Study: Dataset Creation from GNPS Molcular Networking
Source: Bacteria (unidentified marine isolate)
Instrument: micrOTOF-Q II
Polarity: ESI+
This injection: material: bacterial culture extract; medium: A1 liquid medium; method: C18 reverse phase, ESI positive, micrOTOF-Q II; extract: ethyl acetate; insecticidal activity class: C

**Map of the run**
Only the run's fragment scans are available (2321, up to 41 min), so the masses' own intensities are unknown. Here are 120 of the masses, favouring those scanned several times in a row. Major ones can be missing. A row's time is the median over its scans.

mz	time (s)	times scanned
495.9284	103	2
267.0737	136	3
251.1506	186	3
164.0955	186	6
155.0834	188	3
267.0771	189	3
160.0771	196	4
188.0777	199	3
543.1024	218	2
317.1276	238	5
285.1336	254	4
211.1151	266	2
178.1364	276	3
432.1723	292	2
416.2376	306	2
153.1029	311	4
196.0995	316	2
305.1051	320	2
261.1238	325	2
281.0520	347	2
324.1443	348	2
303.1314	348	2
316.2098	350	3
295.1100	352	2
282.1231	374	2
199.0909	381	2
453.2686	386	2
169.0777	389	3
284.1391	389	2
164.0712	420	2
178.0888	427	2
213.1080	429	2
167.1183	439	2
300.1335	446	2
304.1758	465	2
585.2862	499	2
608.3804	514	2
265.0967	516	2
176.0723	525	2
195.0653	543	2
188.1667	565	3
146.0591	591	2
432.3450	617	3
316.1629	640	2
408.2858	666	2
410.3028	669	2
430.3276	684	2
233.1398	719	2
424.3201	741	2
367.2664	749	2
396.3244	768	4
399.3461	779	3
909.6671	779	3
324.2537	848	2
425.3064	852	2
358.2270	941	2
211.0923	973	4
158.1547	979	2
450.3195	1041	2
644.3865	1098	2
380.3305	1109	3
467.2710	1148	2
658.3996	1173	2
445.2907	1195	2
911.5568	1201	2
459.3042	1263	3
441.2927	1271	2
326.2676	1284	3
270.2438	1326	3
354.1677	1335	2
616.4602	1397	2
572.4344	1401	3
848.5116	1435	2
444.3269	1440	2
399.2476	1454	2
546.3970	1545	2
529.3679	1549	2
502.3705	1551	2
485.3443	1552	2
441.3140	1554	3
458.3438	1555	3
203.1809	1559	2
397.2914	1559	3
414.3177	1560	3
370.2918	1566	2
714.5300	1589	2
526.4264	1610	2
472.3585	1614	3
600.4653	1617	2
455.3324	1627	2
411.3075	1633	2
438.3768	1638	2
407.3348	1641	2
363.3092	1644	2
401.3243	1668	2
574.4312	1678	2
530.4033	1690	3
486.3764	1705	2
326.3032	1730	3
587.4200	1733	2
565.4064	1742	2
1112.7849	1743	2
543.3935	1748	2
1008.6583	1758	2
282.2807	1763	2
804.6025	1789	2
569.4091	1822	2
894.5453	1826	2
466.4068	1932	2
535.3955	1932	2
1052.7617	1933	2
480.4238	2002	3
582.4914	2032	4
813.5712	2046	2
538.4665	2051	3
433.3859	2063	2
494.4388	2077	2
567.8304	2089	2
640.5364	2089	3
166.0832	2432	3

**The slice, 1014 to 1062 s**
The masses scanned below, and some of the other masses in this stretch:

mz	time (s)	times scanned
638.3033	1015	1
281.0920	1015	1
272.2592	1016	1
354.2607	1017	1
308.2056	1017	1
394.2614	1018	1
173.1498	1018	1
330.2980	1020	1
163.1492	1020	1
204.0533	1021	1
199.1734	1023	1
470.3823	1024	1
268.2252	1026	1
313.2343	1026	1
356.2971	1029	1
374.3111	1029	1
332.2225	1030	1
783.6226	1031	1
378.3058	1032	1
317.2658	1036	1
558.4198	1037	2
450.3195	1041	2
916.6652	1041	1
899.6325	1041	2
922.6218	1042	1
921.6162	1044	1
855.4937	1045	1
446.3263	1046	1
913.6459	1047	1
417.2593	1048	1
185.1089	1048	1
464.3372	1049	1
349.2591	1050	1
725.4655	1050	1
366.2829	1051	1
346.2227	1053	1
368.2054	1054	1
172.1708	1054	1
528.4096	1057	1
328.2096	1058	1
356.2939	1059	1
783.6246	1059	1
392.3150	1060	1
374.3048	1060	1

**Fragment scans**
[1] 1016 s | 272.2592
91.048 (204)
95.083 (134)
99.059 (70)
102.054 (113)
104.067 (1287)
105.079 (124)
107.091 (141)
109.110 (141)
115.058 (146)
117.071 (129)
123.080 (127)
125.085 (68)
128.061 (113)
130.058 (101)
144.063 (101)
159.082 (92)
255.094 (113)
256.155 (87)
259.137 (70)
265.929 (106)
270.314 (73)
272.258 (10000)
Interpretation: Tentative composition C16H34NO2+.

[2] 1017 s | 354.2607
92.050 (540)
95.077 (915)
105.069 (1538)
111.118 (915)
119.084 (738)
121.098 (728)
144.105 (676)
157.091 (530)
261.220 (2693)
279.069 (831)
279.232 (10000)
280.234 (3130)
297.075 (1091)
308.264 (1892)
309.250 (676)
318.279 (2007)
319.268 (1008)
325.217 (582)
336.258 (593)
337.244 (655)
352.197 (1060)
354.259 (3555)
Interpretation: Tentative composition C20H36NO4+. This scan alone may not settle the call. Estimated probability 0.65.
Peak assignments: m/z 92.050 C6H6N+; m/z 105.069 C8H9+; m/z 111.118 C8H15+; m/z 119.084 C9H11+; m/z 261.220 C18H29O+ (C2H7NO3 lost); m/z 279.232 C18H31O2+ (C2H5NO2 lost); m/z 354.259 C20H36NO4+ (precursor)

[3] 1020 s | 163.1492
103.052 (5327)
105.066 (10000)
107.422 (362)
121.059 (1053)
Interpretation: Tentative composition C12H19+. Much of the strong signal is not assigned to this ion.

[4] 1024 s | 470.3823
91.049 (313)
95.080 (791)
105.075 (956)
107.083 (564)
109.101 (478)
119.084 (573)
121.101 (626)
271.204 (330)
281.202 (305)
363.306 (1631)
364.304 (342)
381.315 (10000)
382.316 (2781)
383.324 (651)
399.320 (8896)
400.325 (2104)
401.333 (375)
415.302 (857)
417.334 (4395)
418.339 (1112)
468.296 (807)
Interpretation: [M+NH4]+ of C27H48O5; a weak lead is 5beta-Bufol, CC(CCCC(C)(O)CO)C1CCC2C3C(O)CC4CC(O)CCC4(C)C3CC(O)C12C or something close to it. Estimated probability 0.54. Class: Steroids and steroid derivatives.
Peak assignments: m/z 107.083 C8H11+; m/z 109.101 C8H13+; m/z 119.084 C9H11+; m/z 121.101 C9H13+; m/z 363.306 C20H43O5+; m/z 381.315 C27H41O+; m/z 399.320 C27H43O2+; m/z 417.334 C27H45O3+ (2 H2O + NH3 lost)
Ranked candidates for C27H48O5 [M+NH4]+: 5beta-Bufol, CC(CCCC(C)(O)CO)C1CCC2C3C(O)CC4CC(O)CCC4(C)C3CC(O)C12C (7%); 5alpha-cholestan-3beta,6alpha,8beta,15alpha,24S-triol, CC(C)C(O)CCC(C)C1CC(O)C2C1(C)CCC1C3(C)CCC(O)CC3C(O)CC12O (6%); 5b-Cholestane-3a,7a,12a,24,25-pentol, CC(CCC(O)C(C)(C)O)C1CCC2C3C(O)CC4CC(O)CCC4(C)C3CC(O)C12C (6%); 5b-Cholestane-3a,7a,12a,23R,25-pentol, CC(CC(O)CC(C)(C)O)C1CCC2C3C(O)CC4CC(O)CCC4(C)C3CC(O)C12C (4%); CC(C)C(O)CCC(C)C1CC(O)C2C3C(O)C(O)C4CC(O)CCC4(C)C3CCC12C (4%); something else (73%)

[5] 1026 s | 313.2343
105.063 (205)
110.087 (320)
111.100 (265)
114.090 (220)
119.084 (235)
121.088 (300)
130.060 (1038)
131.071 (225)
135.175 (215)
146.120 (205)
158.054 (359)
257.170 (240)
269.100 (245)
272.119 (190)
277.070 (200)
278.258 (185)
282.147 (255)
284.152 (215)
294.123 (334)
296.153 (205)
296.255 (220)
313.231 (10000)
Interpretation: Neutral losses: C4H8 to 257.170. Fragments with one fitting formula: 105.063 C3H9N2O2+.

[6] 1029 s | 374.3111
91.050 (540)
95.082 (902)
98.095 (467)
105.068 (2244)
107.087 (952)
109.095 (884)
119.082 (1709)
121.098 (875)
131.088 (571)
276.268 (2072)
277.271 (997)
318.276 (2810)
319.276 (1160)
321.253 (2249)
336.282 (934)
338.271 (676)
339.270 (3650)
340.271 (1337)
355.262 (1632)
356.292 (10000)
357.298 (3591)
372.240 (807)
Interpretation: Neutral losses: H2O + NH3 to 339.270. Fragments with one fitting formula: 107.087 C8H11+.

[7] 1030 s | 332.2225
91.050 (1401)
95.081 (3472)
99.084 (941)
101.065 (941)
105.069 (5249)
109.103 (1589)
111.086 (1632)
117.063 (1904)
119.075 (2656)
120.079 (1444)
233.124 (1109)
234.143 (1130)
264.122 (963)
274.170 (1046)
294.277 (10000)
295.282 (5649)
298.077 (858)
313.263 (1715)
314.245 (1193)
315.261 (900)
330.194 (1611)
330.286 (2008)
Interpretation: Tentative composition C15H30N3O5+. The call may need more than this one scan. Much of the strong signal is not assigned to this ion.

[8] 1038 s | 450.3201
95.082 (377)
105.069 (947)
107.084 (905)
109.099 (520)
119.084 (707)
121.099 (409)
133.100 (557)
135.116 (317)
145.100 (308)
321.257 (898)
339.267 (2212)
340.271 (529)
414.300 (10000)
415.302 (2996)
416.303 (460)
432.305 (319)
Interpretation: Ion formula C26H44NO5+; adduct and structure open. Estimated probability 1.00. Class: Steroids and steroid derivatives.
Peak assignments: m/z 105.069 C8H9+; m/z 107.084 C8H11+; m/z 119.084 C9H11+; m/z 121.099 C9H13+; m/z 133.100 C10H13+; m/z 321.257 C24H33+; m/z 339.267 C24H35O+; m/z 414.300 C26H40NO3+ (2 H2O lost)

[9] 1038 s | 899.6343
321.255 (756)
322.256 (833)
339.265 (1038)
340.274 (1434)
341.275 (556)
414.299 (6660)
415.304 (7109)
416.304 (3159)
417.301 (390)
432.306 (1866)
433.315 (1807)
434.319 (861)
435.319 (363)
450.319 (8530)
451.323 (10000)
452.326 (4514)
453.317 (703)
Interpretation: Ion formula C52H87N2O10+; adduct and structure open. Estimated probability 1.00. Class: Steroids and steroid derivatives.
Peak assignments: m/z 322.256 C16H36NO5+; m/z 414.299 C26H40NO3+

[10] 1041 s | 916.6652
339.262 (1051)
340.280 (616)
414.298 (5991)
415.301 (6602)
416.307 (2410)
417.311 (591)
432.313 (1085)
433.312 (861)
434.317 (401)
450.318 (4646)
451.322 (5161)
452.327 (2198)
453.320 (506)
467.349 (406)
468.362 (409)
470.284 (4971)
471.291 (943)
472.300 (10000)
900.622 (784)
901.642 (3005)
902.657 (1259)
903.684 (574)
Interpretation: Ion formula C52H90N3O10+; adduct and structure open. Another ion of the same compound would help confirm this. Estimated probability 0.96.
Peak assignments: m/z 339.262 C19H35N2O3+; m/z 340.280 C20H38NO3+; m/z 900.622 C51H86N3O10+ (CH4 lost)

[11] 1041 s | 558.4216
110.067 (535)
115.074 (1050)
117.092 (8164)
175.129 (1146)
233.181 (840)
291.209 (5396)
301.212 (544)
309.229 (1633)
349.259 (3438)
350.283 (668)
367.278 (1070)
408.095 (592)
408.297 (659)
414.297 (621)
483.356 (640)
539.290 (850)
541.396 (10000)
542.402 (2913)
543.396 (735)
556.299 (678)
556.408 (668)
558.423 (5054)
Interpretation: Tentative formulas, best first: C33H56N3O4+ 0.20. Neutral losses: NH3 to 541.396. Fragments with one fitting formula: 117.092 C6H13O2+.

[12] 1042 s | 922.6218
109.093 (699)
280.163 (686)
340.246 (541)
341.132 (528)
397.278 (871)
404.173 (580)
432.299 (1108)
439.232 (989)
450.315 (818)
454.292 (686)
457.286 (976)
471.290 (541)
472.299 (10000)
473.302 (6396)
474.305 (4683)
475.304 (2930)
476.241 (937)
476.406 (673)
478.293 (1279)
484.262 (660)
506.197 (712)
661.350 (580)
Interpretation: Tentative composition C52H86N2NaO10+. The selected precursor is its M+1 isotope peak. Estimated probability 0.80.

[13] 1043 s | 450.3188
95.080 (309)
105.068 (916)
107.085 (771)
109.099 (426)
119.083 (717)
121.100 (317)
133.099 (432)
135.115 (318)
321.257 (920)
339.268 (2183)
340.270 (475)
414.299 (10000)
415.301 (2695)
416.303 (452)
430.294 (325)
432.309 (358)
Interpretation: Ion formula C26H44NO5+; adduct and structure open. Estimated probability 1.00. Class: Steroids and steroid derivatives.
Peak assignments: m/z 105.068 C8H9+; m/z 107.085 C8H11+; m/z 119.083 C9H11+; m/z 133.099 C10H13+; m/z 321.257 C24H33+; m/z 339.268 C24H35O+; m/z 414.299 C26H40NO3+ (2 H2O lost)

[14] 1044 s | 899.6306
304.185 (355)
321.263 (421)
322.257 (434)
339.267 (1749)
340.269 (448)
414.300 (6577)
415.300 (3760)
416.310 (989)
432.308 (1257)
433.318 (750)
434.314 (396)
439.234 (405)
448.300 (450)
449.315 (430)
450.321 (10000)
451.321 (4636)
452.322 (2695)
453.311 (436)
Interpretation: Ion formula C52H87N2O10+; adduct and structure open. Estimated probability 1.00. Class: Steroids and steroid derivatives.
Peak assignments: m/z 321.263 C17H37O5+; m/z 322.257 C16H36NO5+; m/z 339.267 C24H35O+; m/z 414.300 C26H40NO3+; m/z 432.308 C26H42NO4+; m/z 450.321 C26H44NO5+; m/z 452.322 C22H46NO8+

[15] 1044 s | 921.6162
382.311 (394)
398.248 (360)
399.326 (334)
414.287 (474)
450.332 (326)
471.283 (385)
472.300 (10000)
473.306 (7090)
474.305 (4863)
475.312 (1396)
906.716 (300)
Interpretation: Tentative composition C52H86N2NaO10+. Estimated probability 0.89.

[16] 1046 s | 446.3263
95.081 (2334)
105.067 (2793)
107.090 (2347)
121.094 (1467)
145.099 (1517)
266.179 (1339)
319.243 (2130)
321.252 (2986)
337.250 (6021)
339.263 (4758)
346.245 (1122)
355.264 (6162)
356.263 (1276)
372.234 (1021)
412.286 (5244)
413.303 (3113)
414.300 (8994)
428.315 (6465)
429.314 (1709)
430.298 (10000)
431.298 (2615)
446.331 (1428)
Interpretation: Tentative composition C27H44NO4+. Estimated probability 0.60.
Peak assignments: m/z 145.099 C11H13+; m/z 319.243 C24H31+; m/z 321.252 C24H33+; m/z 337.250 C24H33O+; m/z 339.263 C24H35O+; m/z 355.264 C24H35O2+ (C3H9NO2 lost); m/z 412.286 C26H38NO3+; m/z 414.300 C26H40NO3+ (CH4O lost); m/z 428.315 C27H42NO3+ (H2O lost); m/z 430.298 C26H40NO4+ (CH4 lost)

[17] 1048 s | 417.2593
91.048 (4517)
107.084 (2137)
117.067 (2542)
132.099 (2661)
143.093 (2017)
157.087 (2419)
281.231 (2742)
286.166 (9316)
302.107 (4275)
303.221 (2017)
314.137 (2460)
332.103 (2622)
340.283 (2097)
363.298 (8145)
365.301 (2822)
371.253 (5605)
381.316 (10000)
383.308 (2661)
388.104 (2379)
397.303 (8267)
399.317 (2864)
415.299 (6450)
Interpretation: Neutral losses: CH2O2 to 371.253.

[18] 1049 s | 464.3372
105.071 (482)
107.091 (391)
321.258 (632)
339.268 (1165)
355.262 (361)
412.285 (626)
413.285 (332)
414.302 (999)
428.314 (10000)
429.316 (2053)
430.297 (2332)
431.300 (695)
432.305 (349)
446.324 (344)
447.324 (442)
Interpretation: [M+H]+ of C27H45NO5; a weak lead is CC(CCC(=O)NCCC(=O)O)C1CCC2C3CCC4CC(O)CCC4(C)C3CC(O)C12C or something close to it. Estimated probability 0.67. Class: Steroids and steroid derivatives.
Peak assignments: m/z 105.071 C8H9+; m/z 339.268 C24H35O+; m/z 412.285 C26H38NO3+; m/z 414.302 C26H40NO3+; m/z 428.314 C27H42NO3+ (2 H2O lost); m/z 430.297 C26H40NO4+

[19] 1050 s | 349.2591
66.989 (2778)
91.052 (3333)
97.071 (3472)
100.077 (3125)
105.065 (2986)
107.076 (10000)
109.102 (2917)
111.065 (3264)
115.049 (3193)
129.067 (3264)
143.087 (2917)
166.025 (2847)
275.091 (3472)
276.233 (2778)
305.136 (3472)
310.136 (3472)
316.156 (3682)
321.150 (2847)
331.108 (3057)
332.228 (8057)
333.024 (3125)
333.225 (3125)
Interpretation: Neutral losses: NH3 to 332.228. Fragments with one fitting formula: 109.102 C8H13+.

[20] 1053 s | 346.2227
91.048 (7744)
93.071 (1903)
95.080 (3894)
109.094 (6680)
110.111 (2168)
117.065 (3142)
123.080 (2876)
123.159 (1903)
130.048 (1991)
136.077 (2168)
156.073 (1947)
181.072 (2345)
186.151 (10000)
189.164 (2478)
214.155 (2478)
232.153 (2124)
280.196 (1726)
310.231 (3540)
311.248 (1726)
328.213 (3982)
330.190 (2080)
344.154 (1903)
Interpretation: Neutral losses: H2O to 328.213. Fragments with one fitting formula: 93.071 C7H9+.

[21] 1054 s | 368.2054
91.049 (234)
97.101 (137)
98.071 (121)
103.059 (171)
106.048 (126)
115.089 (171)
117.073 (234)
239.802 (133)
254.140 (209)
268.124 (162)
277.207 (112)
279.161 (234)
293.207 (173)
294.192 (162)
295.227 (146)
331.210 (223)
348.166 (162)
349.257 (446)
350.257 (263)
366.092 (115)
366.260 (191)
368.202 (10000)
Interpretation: Fragments with one fitting formula: 106.048 C3H8NO3+, 97.101 C7H13+.

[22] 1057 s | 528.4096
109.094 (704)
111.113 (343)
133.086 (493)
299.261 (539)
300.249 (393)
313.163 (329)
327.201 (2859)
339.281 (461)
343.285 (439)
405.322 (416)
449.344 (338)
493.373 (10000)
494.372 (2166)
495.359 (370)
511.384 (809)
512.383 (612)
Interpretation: Neutral losses: H2O + NH3 to 493.373.

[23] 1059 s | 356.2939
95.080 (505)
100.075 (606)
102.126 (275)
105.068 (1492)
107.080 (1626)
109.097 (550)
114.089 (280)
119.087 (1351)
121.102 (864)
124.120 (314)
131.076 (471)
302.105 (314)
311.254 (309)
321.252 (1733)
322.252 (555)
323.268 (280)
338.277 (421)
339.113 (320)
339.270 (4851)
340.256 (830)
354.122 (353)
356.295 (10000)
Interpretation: Ion formula C24H38NO+; adduct and structure open. Another ion of the same compound would help confirm this. Estimated probability 0.93.
Peak assignments: m/z 100.075 C5H10NO+; m/z 102.126 C6H16N+; m/z 105.068 C8H9+; m/z 121.102 C9H13+; m/z 322.252 C23H32N+; m/z 339.270 C24H35O+ (NH3 lost); m/z 356.295 C24H38NO+ (precursor)

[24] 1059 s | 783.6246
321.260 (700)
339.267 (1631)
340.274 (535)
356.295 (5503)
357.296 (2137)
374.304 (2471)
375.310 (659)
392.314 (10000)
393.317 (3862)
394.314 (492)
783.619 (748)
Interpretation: Tentative composition C48H83N2O6+. Estimated probability 0.64.
Peak assignments: m/z 339.267 C24H35O+; m/z 356.295 C24H38NO+; m/z 374.304 C24H40NO2+; m/z 392.314 C24H42NO3+; m/z 394.314 C20H44NO6+; m/z 783.619 C48H83N2O6+ (precursor)

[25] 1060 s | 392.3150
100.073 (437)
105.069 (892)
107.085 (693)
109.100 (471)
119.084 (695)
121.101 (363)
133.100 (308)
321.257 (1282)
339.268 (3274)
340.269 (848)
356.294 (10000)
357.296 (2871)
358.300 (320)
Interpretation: Ion C24H42NO3+, likely [M+H]+ of C24H41NO3; structure open. Estimated probability 0.98. Class: Steroids and steroid derivatives.
Peak assignments: m/z 105.069 C8H9+; m/z 107.085 C8H11+; m/z 109.100 C8H13+; m/z 119.084 C9H11+; m/z 321.257 C24H33+; m/z 339.268 C24H35O+ (2 H2O + NH3 lost); m/z 356.294 C24H38NO+ (2 H2O lost)
Ranked candidates for C24H41NO3 [M+H]+: CC(CCC(N)=O)C1CCC2C3CCC4CC(O)CCC4(C)C3CC(O)C12C (24%); CC(CCC(N)=O)C1CCC2C3C(O)CC4CC(O)CCC4(C)C3CCC12C (11%); CC(CCC(N)=O)C1CCC2C3CC(O)C4CC(O)CCC4(C)C3CCC12C (in silico) (4%); something else (61%)

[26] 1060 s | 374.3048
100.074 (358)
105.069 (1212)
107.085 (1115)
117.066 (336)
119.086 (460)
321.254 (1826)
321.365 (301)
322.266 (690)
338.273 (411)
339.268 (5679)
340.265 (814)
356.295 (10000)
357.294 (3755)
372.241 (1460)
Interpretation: Elutes with scan 25, and the two masses fit one molecule, C24H41NO3, as [M+H]+ there and [M+H-H2O]+ here. So this ion is probably C24H40NO2+.
Peak assignments: m/z 105.069 C8H9+; m/z 107.085 C8H11+; m/z 119.086 C9H11+; m/z 321.254 C24H33+ (2 H2O + NH3 lost); m/z 339.268 C24H35O+ (H2O + NH3 lost); m/z 340.265 C23H34NO+; m/z 356.295 C24H38NO+ (H2O lost)

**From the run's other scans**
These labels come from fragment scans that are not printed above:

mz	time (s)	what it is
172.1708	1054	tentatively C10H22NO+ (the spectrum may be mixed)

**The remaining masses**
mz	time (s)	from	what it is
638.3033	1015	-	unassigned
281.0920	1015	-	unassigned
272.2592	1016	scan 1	tentatively C16H34NO2+
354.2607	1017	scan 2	tentatively C20H36NO4+
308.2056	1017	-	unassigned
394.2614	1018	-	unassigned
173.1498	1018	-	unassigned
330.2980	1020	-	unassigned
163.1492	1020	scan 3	tentatively C12H19+ (the spectrum may be mixed)
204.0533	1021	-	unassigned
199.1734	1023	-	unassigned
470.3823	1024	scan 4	tentatively 5beta-Bufol or an isomer, C27H48O5 [M+NH4]+
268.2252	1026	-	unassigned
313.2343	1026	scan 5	unassigned
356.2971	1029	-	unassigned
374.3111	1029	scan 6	unassigned
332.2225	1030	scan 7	tentatively C15H30N3O5+ (the spectrum may be mixed)
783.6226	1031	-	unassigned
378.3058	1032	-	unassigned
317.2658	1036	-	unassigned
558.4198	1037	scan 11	unassigned
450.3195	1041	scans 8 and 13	C26H44NO5+
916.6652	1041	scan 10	probably C52H90N3O10+
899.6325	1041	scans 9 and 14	C52H87N2O10+
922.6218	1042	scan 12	perhaps an isotope peak of C52H86N2NaO10+
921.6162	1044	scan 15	tentatively C52H86N2NaO10+
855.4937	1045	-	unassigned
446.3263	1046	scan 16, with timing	probably [M+H-H2O]+ of the molecule that gives 464.3372 (C27H45NO5)
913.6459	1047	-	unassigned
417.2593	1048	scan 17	unassigned
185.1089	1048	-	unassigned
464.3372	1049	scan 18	tentatively CC(CCC(=O)NCCC(=O)O)C1CCC2C3CCC4CC(O)CCC4(C)C3CC(O)C12C or an isomer, C27H45NO5 [M+H]+
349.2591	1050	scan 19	unassigned
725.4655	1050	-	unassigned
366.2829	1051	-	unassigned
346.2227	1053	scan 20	unassigned
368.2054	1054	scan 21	unassigned
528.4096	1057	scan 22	unassigned
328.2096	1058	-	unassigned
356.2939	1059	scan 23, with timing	probably [M+H-2H2O]+ of the molecule that gives 392.3150 (C24H41NO3)
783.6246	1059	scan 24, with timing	probably [2M+H]+ of the molecule that gives 392.3150 (C24H41NO3)
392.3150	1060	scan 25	probably C24H41NO3 [M+H]+
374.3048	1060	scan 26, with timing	probably [M+H-H2O]+ of the molecule that gives 392.3150 (C24H41NO3)

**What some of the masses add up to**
- At 1049 s, 2 masses probably come from one molecule, tentatively CC(CCC(=O)NCCC(=O)O)C1CCC2C3CCC4CC(O)CCC4(C)C3CC(O)C12C or an isomer (C27H45NO5): 464.3372 [M+H]+ and 446.3263 [M+H-H2O]+.
- At 1060 s, 4 masses probably come from one molecule, C24H41NO3: 392.3150 [M+H]+, 374.3048 [M+H-H2O]+, 356.2939 [M+H-2H2O]+ and 783.6246 [2M+H]+.